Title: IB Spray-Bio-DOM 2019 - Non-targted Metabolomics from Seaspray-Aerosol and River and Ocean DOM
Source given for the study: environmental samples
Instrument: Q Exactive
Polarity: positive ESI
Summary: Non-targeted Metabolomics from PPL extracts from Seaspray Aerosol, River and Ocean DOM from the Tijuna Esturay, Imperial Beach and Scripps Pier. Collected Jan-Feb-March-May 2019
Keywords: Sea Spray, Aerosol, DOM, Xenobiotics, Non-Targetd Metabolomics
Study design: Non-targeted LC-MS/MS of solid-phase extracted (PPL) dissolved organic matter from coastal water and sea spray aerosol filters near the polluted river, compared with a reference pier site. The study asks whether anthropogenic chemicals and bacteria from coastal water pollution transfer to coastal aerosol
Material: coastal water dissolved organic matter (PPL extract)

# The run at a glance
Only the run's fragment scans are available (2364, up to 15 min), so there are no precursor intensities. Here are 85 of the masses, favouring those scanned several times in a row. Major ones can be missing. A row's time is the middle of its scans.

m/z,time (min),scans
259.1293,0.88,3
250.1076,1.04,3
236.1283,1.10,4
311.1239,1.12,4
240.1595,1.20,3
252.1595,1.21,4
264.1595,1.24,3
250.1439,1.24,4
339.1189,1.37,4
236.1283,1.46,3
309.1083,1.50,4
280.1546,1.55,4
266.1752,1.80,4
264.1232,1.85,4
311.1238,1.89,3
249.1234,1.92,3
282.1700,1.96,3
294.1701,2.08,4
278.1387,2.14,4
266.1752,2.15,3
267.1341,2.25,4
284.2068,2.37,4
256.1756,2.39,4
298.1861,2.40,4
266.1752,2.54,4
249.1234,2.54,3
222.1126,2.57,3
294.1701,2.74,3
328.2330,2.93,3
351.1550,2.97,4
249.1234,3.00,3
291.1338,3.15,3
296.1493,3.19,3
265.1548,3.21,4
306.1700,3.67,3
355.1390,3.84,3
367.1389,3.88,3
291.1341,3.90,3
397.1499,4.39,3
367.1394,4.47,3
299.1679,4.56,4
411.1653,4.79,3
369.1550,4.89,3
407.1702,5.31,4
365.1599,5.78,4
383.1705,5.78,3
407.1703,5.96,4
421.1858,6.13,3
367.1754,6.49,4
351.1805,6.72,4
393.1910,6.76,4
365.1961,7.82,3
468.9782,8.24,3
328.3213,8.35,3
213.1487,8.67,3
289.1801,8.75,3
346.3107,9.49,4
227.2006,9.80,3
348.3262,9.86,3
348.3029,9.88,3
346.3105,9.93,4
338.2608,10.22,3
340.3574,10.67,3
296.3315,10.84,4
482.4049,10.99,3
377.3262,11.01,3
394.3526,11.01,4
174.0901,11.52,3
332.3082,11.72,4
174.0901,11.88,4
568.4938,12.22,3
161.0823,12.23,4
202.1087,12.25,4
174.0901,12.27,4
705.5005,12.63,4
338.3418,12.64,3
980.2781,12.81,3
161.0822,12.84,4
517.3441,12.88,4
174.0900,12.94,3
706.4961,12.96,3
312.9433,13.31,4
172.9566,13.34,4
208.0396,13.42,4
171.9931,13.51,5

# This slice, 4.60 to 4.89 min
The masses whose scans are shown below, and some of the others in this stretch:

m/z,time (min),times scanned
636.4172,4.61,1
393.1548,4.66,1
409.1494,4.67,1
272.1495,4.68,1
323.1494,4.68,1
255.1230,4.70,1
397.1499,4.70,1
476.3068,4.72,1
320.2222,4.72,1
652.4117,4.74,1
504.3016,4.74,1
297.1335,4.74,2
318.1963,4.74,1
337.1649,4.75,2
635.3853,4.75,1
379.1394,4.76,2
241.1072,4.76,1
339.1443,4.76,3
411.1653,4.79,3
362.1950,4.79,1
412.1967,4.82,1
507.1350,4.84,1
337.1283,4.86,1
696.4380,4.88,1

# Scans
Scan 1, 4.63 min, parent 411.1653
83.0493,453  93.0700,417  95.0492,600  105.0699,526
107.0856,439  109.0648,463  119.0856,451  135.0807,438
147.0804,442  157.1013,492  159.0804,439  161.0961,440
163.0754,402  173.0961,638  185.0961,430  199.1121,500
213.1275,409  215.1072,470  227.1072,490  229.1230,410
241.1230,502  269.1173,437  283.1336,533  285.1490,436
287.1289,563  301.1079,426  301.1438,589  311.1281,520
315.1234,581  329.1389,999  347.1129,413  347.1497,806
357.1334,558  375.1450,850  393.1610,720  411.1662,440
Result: Tentatively Bruceine D, CC1=CC(=O)C(O)C2(C)C1CC1OC(=O)C(O)C3(O)C4(C)OCC13C2C(O)C4O or a related isomer (C20H26O9, [M+H]+).
Assigned peaks:
  411.1662 precursor
  375.1450 C20H23O7+ loss of 2 H2O
  357.1334 C20H21O6+ loss of 3 H2O
  347.1497 C19H23O6+ loss of CH2O2 + H2O
  347.1129 C18H19O7+
  329.1389 C19H21O5+
  315.1234 C18H19O5+
  311.1281 C19H19O4+
  301.1438 C18H21O4+ loss of C2H6O5
  301.1079 C17H17O5+
  287.1289 C17H19O4+ loss of C3H8O5
  285.1490 C18H21O3+ loss of C2H6O6
  283.1336 C18H19O3+
  269.1173 C17H17O3+
  241.1230 C16H17O2+ loss of C4H10O7
  229.1230 C15H17O2+ loss of C5H10O7
  227.1072 C15H15O2+ loss of C5H12O7
  215.1072 C14H15O2+ loss of C6H12O7
  213.1275 C15H17O+ loss of C5H10O8
  199.1121 C14H15O+
  185.0961 C13H13O+
  173.0961 C12H13O+
  163.0754 C10H11O2+
  161.0961 C11H13O+
  159.0804 C11H11O+
  157.1013 C12H13+
  147.0804 C10H11O+
  135.0807 C9H11O+
  119.0856 C9H11+
  109.0648 C7H9O+
  107.0856 C8H11+
  105.0699 C8H9+
  95.0492 C6H7O+
  93.0700 C7H9+
  83.0493 C5H7O+

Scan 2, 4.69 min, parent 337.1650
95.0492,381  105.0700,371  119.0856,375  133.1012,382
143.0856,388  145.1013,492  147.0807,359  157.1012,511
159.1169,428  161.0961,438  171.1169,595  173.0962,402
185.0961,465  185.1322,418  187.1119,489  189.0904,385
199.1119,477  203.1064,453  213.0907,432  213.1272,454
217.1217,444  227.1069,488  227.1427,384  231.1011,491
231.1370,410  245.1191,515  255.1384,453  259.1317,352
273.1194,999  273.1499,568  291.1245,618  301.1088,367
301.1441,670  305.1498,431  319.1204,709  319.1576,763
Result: Likely formula C18H24O6 ([M+H]+, ion C18H25O6+).
Assigned peaks:
  301.1441 C18H21O4+ loss of 2 H2O
  255.1384 C17H19O2+
  231.1011 C14H15O3+ loss of C4H10O3
  227.1427 C16H19O+ loss of C2H6O5
  227.1069 C15H15O2+
  217.1217 C14H17O2+ loss of C4H8O4
  213.1272 C15H17O+ loss of C3H8O5
  203.1064 C13H15O2+ loss of C5H10O4
  199.1119 C14H15O+ loss of C4H10O5
  189.0904 C12H13O2+ loss of C6H12O4
  187.1119 C13H15O+ loss of C5H10O5
  185.1322 C14H17+ loss of C4H8O6
  185.0961 C13H13O+ loss of C5H12O5
  173.0962 C12H13O+ loss of C6H12O5
  171.1169 C13H15+ loss of C5H10O6
  161.0961 C11H13O+ loss of C7H12O5
  159.1169 C12H15+ loss of C6H10O6
  157.1012 C12H13+ loss of C6H12O6
  147.0807 C10H11O+ loss of C8H14O5
  145.1013 C11H13+ loss of C7H12O6
  143.0856 C11H11+ loss of C7H14O6
  133.1012 C10H13+
  119.0856 C9H11+
  105.0700 C8H9+
  95.0492 C6H7O+

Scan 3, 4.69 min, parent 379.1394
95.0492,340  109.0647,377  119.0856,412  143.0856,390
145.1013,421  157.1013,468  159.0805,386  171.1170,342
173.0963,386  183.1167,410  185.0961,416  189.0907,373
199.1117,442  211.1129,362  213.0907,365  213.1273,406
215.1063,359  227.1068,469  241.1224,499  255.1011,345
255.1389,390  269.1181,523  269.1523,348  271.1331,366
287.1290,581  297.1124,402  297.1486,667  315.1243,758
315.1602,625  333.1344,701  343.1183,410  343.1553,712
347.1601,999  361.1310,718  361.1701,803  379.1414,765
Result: Tentative composition C19H23O8+.
Assigned peaks:
  379.1414 precursor
  343.1183 C19H19O6+ loss of 2 H2O
  333.1344 C18H21O6+ loss of CH2O2
  297.1124 C18H17O4+
  287.1290 C17H19O4+ loss of C2H4O4
  271.1331 C17H19O3+ loss of C2H4O5
  269.1181 C17H17O3+ loss of C2H6O5
  255.1389 C17H19O2+ loss of C2H4O6
  255.1011 C16H15O3+ loss of C3H8O5
  241.1224 C16H17O2+ loss of C3H6O6
  227.1068 C15H15O2+ loss of C4H8O6
  215.1063 C14H15O2+ loss of C5H8O6
  213.1273 C15H17O+ loss of C4H6O7
  213.0907 C14H13O2+ loss of C5H10O6
  199.1117 C14H15O+ loss of C5H8O7
  189.0907 C12H13O2+ loss of C7H10O6
  185.0961 C13H13O+ loss of C6H10O7
  183.1167 C14H15+ loss of C5H8O8
  173.0963 C12H13O+
  171.1170 C13H15+
  159.0805 C11H11O+
  157.1013 C12H13+
  145.1013 C11H13+
  143.0856 C11H11+
  119.0856 C9H11+
  109.0647 C7H9O+
  95.0492 C6H7O+

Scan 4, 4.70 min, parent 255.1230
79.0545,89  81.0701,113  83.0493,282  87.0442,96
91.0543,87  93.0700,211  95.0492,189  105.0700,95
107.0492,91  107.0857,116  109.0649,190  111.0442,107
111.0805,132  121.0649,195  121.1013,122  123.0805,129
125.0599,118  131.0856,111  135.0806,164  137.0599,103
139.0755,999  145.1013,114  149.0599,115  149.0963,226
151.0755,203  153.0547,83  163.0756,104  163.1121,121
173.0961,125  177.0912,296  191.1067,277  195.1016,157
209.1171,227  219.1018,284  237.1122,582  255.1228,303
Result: The ion is C13H19O5+.
Assigned peaks:
  255.1228 precursor
  237.1122 C13H17O4+ loss of H2O
  219.1018 C13H15O3+ loss of 2 H2O
  209.1171 C12H17O3+ loss of CH2O2
  195.1016 C11H15O3+ loss of C2H4O2
  191.1067 C12H15O2+ loss of CH2O2 + H2O
  177.0912 C11H13O2+ loss of C2H6O3
  173.0961 C12H13O+
  163.1121 C11H15O+ loss of C2H4O4
  163.0756 C10H11O2+ loss of C3H8O3
  153.0547 C8H9O3+ loss of C5H10O2
  151.0755 C9H11O2+ loss of C4H8O3
  149.0963 C10H13O+ loss of C3H6O4
  149.0599 C9H9O2+ loss of C4H10O3
  145.1013 C11H13+ loss of C2H6O5
  139.0755 C8H11O2+ loss of C5H8O3
  137.0599 C8H9O2+ loss of C5H10O3
  135.0806 C9H11O+ loss of C4H8O4
  131.0856 C10H11+ loss of C3H8O5
  125.0599 C7H9O2+ loss of C6H10O3
  123.0805 C8H11O+ loss of C5H8O4
  121.1013 C9H13+ loss of C4H6O5
  121.0649 C8H9O+ loss of C5H10O4
  111.0805 C7H11O+ loss of C6H8O4
  111.0442 C6H7O2+ loss of C7H12O3
  109.0649 C7H9O+ loss of C6H10O4
  107.0857 C8H11+ loss of C5H8O5
  107.0492 C7H7O+ loss of C6H12O4
  105.0700 C8H9+ loss of C5H10O5
  95.0492 C6H7O+ loss of C7H12O4
  93.0700 C7H9+ loss of C6H10O5
  91.0543 C7H7+ loss of C6H12O5
  87.0442 C4H7O2+ loss of C9H12O3
  83.0493 C5H7O+ loss of C8H12O4
  81.0701 C6H9+ loss of C7H10O5
  79.0545 C6H7+ loss of C7H12O5

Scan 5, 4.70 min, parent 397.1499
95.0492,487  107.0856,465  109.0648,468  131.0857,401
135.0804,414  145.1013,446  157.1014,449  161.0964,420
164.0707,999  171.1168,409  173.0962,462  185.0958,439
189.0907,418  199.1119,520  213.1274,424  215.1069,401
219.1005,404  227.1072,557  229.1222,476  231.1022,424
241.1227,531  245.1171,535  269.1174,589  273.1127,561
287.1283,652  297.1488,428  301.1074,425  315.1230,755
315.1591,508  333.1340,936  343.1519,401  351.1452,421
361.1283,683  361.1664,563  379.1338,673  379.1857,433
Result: Likely formula C19H24O9 ([M+H]+, ion C19H25O9+).
Assigned peaks:
  361.1283 C19H21O7+ loss of 2 H2O
  333.1340 C18H21O6+ loss of CH2O2 + H2O
  315.1230 C18H19O5+
  301.1074 C17H17O5+
  287.1283 C17H19O4+ loss of C2H6O5
  273.1127 C16H17O4+ loss of C3H8O5
  269.1174 C17H17O3+
  245.1171 C15H17O3+ loss of C4H8O6
  241.1227 C16H17O2+ loss of C3H8O7
  231.1022 C14H15O3+ loss of C5H10O6
  229.1222 C15H17O2+ loss of C4H8O7
  227.1072 C15H15O2+ loss of C4H10O7
  215.1069 C14H15O2+ loss of C5H10O7
  213.1274 C15H17O+ loss of C4H8O8
  199.1119 C14H15O+ loss of C5H10O8
  189.0907 C12H13O2+
  185.0958 C13H13O+
  173.0962 C12H13O+
  171.1168 C13H15+
  161.0964 C11H13O+
  157.1014 C12H13+
  145.1013 C11H13+
  135.0804 C9H11O+
  131.0857 C10H11+
  109.0648 C7H9O+
  107.0856 C8H11+
  95.0492 C6H7O+

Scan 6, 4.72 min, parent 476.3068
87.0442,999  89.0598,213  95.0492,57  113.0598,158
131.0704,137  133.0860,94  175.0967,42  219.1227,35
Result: [M+NH4]+ of C20H42O11, probably decaethylene glycol, OCCOCCOCCOCCOCCOCCOCCOCCOCCOCCO.
Chance of each structure for C20H42O11 [M+NH4]+:
  decaethylene glycol, OCCOCCOCCOCCOCCOCCOCCOCCOCCOCCO: 73%
  COC(COCCOCCOCCOCCOCCOCCOCCOCCO)OC: 3%
  other: 24%
Assigned peaks:
  175.0967 C8H15O4+
  133.0860 C6H13O3+ (piece *CCOCCOCCO)
  131.0704 C6H11O3+
  113.0598 C6H9O2+
  95.0492 C6H7O+
  89.0598 C4H9O2+ (piece *CCOCCO)
  87.0442 C4H7O2+

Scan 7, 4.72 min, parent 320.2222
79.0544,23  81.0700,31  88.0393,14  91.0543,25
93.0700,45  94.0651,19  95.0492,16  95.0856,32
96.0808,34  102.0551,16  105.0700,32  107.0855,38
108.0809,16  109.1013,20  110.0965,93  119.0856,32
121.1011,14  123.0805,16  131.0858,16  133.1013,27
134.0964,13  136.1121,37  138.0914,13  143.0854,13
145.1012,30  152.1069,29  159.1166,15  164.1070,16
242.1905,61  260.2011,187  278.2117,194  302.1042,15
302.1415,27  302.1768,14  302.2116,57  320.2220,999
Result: The ion is C19H30NO3+.
Assigned peaks:
  320.2220 precursor
  302.2116 C19H28NO2+ loss of H2O
  278.2117 C17H28NO2+ loss of C2H2O
  260.2011 C17H26NO+ loss of C2H4O2
  242.1905 C17H24N+ loss of C2H6O3
  164.1070 C10H14NO+ loss of C9H16O2
  159.1166 C12H15+ loss of C7H15NO3
  152.1069 C9H14NO+ loss of C10H16O2
  145.1012 C11H13+ loss of C8H17NO3
  143.0854 C11H11+ loss of C8H19NO3
  138.0914 C8H12NO+ loss of C11H18O2
  136.1121 C9H14N+ loss of C10H16O3
  134.0964 C9H12N+ loss of C10H18O3
  133.1013 C10H13+ loss of C9H17NO3
  131.0858 C10H11+ loss of C9H19NO3
  123.0805 C8H11O+ loss of C11H19NO2
  121.1011 C9H13+ loss of C10H17NO3
  119.0856 C9H11+
  110.0965 C7H12N+
  109.1013 C8H13+
  108.0809 C7H10N+
  107.0855 C8H11+
  105.0700 C8H9+
  102.0551 C4H8NO2+
  96.0808 C6H10N+
  95.0856 C7H11+
  95.0492 C6H7O+
  94.0651 C6H8N+
  93.0700 C7H9+
  91.0543 C7H7+
  88.0393 C3H6NO2+
  81.0700 C6H9+
  79.0544 C6H7+

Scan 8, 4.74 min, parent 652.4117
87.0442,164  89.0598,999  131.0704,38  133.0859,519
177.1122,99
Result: Tentative: HO-PEG14-OH (C28H58O15, [M+NH4]+), OCCOCCOCCOCCOCCOCCOCCOCCOCCOCCOCCOCCOCCOCCO, or a close isomer.
Assigned peaks:
  177.1122 C8H17O4+
  133.0859 C6H13O3+
  131.0704 C6H11O3+
  89.0598 C4H9O2+
  87.0442 C4H7O2+

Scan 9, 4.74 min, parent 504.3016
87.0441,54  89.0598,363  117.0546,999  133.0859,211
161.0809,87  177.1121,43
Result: [M+NH4]+ of C21H42O12, probably COC(=O)COCCOCCOCCOCCOCCOCCOCCOCCOCCO.
Chance of each structure for C21H42O12 [M+NH4]+:
  COC(=O)COCCOCCOCCOCCOCCOCCOCCOCCOCCO: 79%
  other: 21%
Assigned peaks:
  177.1121 C8H17O4+ (piece *CCOCCOCCOCCO)
  161.0809 C7H13O4+
  133.0859 C6H13O3+ (piece *CCOCCOCCO)
  117.0546 C5H9O3+
  89.0598 C4H9O2+ (piece *CCOCCO)
  87.0441 C4H7O2+

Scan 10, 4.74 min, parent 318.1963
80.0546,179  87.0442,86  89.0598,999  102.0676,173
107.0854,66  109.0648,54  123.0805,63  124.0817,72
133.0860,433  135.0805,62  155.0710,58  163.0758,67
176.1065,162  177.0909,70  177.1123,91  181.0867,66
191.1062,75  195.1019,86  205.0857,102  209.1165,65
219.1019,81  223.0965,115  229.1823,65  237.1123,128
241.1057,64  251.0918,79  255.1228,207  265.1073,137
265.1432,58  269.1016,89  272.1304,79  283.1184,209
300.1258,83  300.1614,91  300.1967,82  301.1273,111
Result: Low-mass fragments fit 123.0805 C8H11O+, 109.0648 C7H9O+, 107.0854 C8H11+, 89.0598 C4H9O2+, 87.0442 C4H7O2+. Commonly read as 89.0598 (polyethylene glycol unit), though other structures fit. Formula: undetermined. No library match.

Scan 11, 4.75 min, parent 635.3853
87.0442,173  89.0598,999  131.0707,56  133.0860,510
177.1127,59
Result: Elutes with scan 8, and the two masses fit one molecule, C28H58O15, as [M+NH4]+ there and [M+H]+ here. [M+H]+ of C28H58O15, probably HO-PEG14-OH, OCCOCCOCCOCCOCCOCCOCCOCCOCCOCCOCCOCCOCCOCCO.
Chance of each structure for C28H58O15 [M+H]+:
  HO-PEG14-OH, OCCOCCOCCOCCOCCOCCOCCOCCOCCOCCOCCOCCOCCOCCO: 82%
  other: 18%
Assigned peaks:
  177.1127 C8H17O4+ (piece *CCOCCOCCOCCO)
  133.0860 C6H13O3+ (piece *CCOCCOCCO)
  131.0707 C6H11O3+
  89.0598 C4H9O2+ (piece *CCOCCO)
  87.0442 C4H7O2+

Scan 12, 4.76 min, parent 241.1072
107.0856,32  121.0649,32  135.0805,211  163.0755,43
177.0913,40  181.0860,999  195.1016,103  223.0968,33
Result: Likely formula C12H16O5 ([M+H]+, ion C12H17O5+).
Assigned peaks:
  195.1016 C11H15O3+ loss of CH2O2
  181.0860 C10H13O3+ loss of C2H4O2
  163.0755 C10H11O2+ loss of C2H6O3
  135.0805 C9H11O+ loss of C3H6O4

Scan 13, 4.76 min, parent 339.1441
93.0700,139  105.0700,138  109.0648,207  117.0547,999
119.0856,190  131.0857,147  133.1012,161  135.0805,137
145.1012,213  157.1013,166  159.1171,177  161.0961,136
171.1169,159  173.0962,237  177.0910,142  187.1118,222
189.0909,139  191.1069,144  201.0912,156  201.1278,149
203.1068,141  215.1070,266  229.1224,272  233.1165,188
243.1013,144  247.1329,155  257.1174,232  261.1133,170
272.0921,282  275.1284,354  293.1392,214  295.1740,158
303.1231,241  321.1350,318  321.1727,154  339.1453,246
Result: Likely formula C17H22O7 ([M+H]+, ion C17H23O7+).
Assigned peaks:
  339.1453 precursor
  303.1231 C17H19O5+ loss of 2 H2O
  293.1392 C16H21O5+ loss of CH2O2
  275.1284 C16H19O4+ loss of CH2O2 + H2O
  261.1133 C15H17O4+ loss of C2H6O3
  257.1174 C16H17O3+
  247.1329 C15H19O3+ loss of C2H4O4
  243.1013 C15H15O3+
  233.1165 C14H17O3+ loss of C3H6O4
  229.1224 C15H17O2+ loss of C2H6O5
  215.1070 C14H15O2+ loss of C3H8O5
  203.1068 C13H15O2+ loss of C4H8O5
  201.1278 C14H17O+ loss of C3H6O6
  201.0912 C13H13O2+ loss of C4H10O5
  191.1069 C12H15O2+ loss of C5H8O5
  189.0909 C12H13O2+ loss of C5H10O5
  187.1118 C13H15O+ loss of C4H8O6
  177.0910 C11H13O2+ loss of C6H10O5
  173.0962 C12H13O+ loss of C5H10O6
  171.1169 C13H15+ loss of C4H8O7
  161.0961 C11H13O+ loss of C6H10O6
  159.1171 C12H15+ loss of C5H8O7
  157.1013 C12H13+ loss of C5H10O7
  145.1012 C11H13+ loss of C6H10O7
  135.0805 C9H11O+
  133.1012 C10H13+
  131.0857 C10H11+
  119.0856 C9H11+
  117.0547 C5H9O3+
  109.0648 C7H9O+
  105.0700 C8H9+
  93.0700 C7H9+

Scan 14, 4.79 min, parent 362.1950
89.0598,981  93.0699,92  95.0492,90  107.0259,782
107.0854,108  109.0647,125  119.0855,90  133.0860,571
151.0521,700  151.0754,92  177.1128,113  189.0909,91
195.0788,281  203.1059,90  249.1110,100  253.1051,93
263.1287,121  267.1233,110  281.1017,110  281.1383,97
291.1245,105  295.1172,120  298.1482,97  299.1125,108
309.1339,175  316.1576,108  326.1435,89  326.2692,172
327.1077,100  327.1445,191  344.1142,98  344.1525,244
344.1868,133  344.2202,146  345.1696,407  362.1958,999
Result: Tentatively OCCOCCOCCOCCOCCOCCOCCCl or a related isomer (C14H29ClO7, [M+NH4]+).
Chance of each structure for C14H29ClO7 [M+NH4]+:
  OCCOCCOCCOCCOCCOCCOCCCl: 43%
  other: 57%
Assigned peaks:
  362.1958 precursor
  195.0788 C8H16ClO3+
  177.1128 C8H17O4+
  151.0754 C9H11O2+
  151.0521 C6H12ClO2+
  133.0860 C6H13O3+
  119.0855 C9H11+
  109.0647 C7H9O+
  107.0854 C8H11+
  107.0259 C4H8ClO+
  95.0492 C6H7O+
  93.0699 C7H9+
  89.0598 C4H9O2+

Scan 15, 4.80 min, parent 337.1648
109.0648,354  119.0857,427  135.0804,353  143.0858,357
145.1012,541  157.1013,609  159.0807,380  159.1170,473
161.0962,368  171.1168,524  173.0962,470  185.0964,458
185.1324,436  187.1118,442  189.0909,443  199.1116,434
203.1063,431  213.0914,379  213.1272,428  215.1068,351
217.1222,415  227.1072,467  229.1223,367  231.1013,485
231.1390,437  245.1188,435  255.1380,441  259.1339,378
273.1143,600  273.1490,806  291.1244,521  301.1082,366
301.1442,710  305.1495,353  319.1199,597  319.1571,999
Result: Likely formula C18H24O6 ([M+H]+, ion C18H25O6+).
Assigned peaks:
  301.1442 C18H21O4+ loss of 2 H2O
  273.1490 C17H21O3+ loss of CH2O2 + H2O
  259.1339 C16H19O3+ loss of C2H6O3
  255.1380 C17H19O2+
  231.1390 C15H19O2+ loss of C3H6O4
  231.1013 C14H15O3+ loss of C4H10O3
  229.1223 C15H17O2+ loss of C3H8O4
  227.1072 C15H15O2+
  217.1222 C14H17O2+ loss of C4H8O4
  215.1068 C14H15O2+ loss of C4H10O4
  213.1272 C15H17O+ loss of C3H8O5
  203.1063 C13H15O2+ loss of C5H10O4
  199.1116 C14H15O+ loss of C4H10O5
  189.0909 C12H13O2+ loss of C6H12O4
  187.1118 C13H15O+ loss of C5H10O5
  185.1324 C14H17+ loss of C4H8O6
  185.0964 C13H13O+ loss of C5H12O5
  173.0962 C12H13O+ loss of C6H12O5
  171.1168 C13H15+ loss of C5H10O6
  161.0962 C11H13O+ loss of C7H12O5
  159.1170 C12H15+ loss of C6H10O6
  159.0807 C11H11O+ loss of C7H14O5
  157.1013 C12H13+ loss of C6H12O6
  145.1012 C11H13+ loss of C7H12O6
  143.0858 C11H11+ loss of C7H14O6
  135.0804 C9H11O+
  119.0857 C9H11+
  109.0648 C7H9O+

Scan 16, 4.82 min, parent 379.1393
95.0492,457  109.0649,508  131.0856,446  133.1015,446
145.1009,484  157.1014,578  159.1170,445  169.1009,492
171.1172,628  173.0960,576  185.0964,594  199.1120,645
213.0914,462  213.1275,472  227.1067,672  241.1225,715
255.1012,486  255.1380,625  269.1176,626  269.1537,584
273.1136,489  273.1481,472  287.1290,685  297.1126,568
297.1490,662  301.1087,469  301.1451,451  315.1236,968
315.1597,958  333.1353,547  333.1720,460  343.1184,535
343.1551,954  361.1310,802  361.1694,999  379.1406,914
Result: Elutes with scan 5, and together they fit one molecule, C19H24O9, as [M+H]+ there and [M+H-H2O]+ here. That would make the ion C19H23O8+.
Assigned peaks:
  379.1406 precursor
  343.1184 C19H19O6+ loss of 2 H2O
  315.1236 C18H19O5+ loss of CH2O2 + H2O
  297.1126 C18H17O4+
  273.1481 C17H21O3+ loss of C2H2O5
  269.1176 C17H17O3+ loss of C2H6O5
  255.1380 C17H19O2+ loss of C2H4O6
  255.1012 C16H15O3+ loss of C3H8O5
  241.1225 C16H17O2+ loss of C3H6O6
  227.1067 C15H15O2+ loss of C4H8O6
  213.1275 C15H17O+ loss of C4H6O7
  213.0914 C14H13O2+ loss of C5H10O6
  199.1120 C14H15O+ loss of C5H8O7
  185.0964 C13H13O+ loss of C6H10O7
  173.0960 C12H13O+
  171.1172 C13H15+
  169.1009 C13H13+
  159.1170 C12H15+
  157.1014 C12H13+
  145.1009 C11H13+
  133.1015 C10H13+
  131.0856 C10H11+
  109.0649 C7H9O+
  95.0492 C6H7O+

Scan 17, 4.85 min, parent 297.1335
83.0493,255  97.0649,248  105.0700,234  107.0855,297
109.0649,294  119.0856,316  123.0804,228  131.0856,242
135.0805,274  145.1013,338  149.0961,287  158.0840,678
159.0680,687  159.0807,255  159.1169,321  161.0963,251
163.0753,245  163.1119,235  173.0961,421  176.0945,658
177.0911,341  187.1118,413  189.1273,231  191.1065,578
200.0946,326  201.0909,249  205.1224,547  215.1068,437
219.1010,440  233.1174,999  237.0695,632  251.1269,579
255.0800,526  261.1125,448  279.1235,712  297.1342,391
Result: Likely formula C15H20O6 ([M+H]+, ion C15H21O6+).
Assigned peaks:
  297.1342 precursor
  279.1235 C15H19O5+ loss of H2O
  261.1125 C15H17O4+ loss of 2 H2O
  233.1174 C14H17O3+ loss of CH2O2 + H2O
  219.1010 C13H15O3+ loss of C2H6O3
  215.1068 C14H15O2+
  205.1224 C13H17O2+ loss of C2H4O4
  201.0909 C13H13O2+
  191.1065 C12H15O2+ loss of C3H6O4
  189.1273 C13H17O+ loss of C2H4O5
  187.1118 C13H15O+ loss of C2H6O5
  177.0911 C11H13O2+ loss of C4H8O4
  173.0961 C12H13O+ loss of C3H8O5
  163.1119 C11H15O+ loss of C4H6O5
  163.0753 C10H11O2+ loss of C5H10O4
  161.0963 C11H13O+ loss of C4H8O5
  159.1169 C12H15+ loss of C3H6O6
  159.0807 C11H11O+ loss of C4H10O5
  149.0961 C10H13O+ loss of C5H8O5
  145.1013 C11H13+ loss of C4H8O6
  135.0805 C9H11O+ loss of C6H10O5
  131.0856 C10H11+ loss of C5H10O6
  123.0804 C8H11O+ loss of C7H10O5
  119.0856 C9H11+ loss of C6H10O6
  109.0649 C7H9O+ loss of C8H12O5
  107.0855 C8H11+ loss of C7H10O6
  105.0700 C8H9+ loss of C7H12O6
  97.0649 C6H9O+
  83.0493 C5H7O+

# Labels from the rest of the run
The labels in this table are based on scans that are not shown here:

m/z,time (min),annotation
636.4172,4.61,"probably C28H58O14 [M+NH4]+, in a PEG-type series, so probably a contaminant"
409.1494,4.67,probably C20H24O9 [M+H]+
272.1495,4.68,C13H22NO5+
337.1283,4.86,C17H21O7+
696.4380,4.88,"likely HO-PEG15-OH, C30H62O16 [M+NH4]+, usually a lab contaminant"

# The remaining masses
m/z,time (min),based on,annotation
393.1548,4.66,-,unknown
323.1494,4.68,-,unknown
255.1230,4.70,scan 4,C13H19O5+
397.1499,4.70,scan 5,probably C19H24O9 [M+H]+
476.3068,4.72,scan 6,"likely decaethylene glycol, C20H42O11 [M+NH4]+, usually a lab contaminant"
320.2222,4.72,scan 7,C19H30NO3+
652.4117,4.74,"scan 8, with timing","probably [M+NH4]+ of the molecule that gives 635.3853 (likely HO-PEG14-OH), usually a lab contaminant"
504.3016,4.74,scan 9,"likely COC(=O)COCCOCCOCCOCCOCCOCCOCCOCCOCCO, C21H42O12 [M+NH4]+, usually a lab contaminant"
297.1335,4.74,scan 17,probably C15H20O6 [M+H]+
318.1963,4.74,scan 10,unknown
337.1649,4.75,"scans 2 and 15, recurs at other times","probably C18H24O6 [M+H]+ (perhaps background, or a peak's tail)"
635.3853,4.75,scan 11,"likely HO-PEG14-OH, C28H58O15 [M+H]+, usually a lab contaminant"
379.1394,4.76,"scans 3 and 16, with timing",probably [M+H-H2O]+ of the molecule that gives 397.1499 (C19H24O9)
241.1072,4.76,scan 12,probably C12H16O5 [M+H]+
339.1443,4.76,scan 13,probably C17H22O7 [M+H]+
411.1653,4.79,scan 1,"tentatively Bruceine D or an isomer, C20H26O9 [M+H]+"
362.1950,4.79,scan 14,"tentatively OCCOCCOCCOCCOCCOCCOCCCl or an isomer, C14H29ClO7 [M+NH4]+, usually a lab contaminant"
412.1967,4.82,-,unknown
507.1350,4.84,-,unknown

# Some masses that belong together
- At 4.70 min, 2 masses probably come from one molecule, C19H24O9: 397.1499 [M+H]+ and 379.1394 [M+H-H2O]+.
- At 4.75 min, 2 masses probably come from one molecule, likely HO-PEG14-OH (C28H58O15), usually a lab contaminant: 635.3853 [M+H]+ and 652.4117 [M+NH4]+.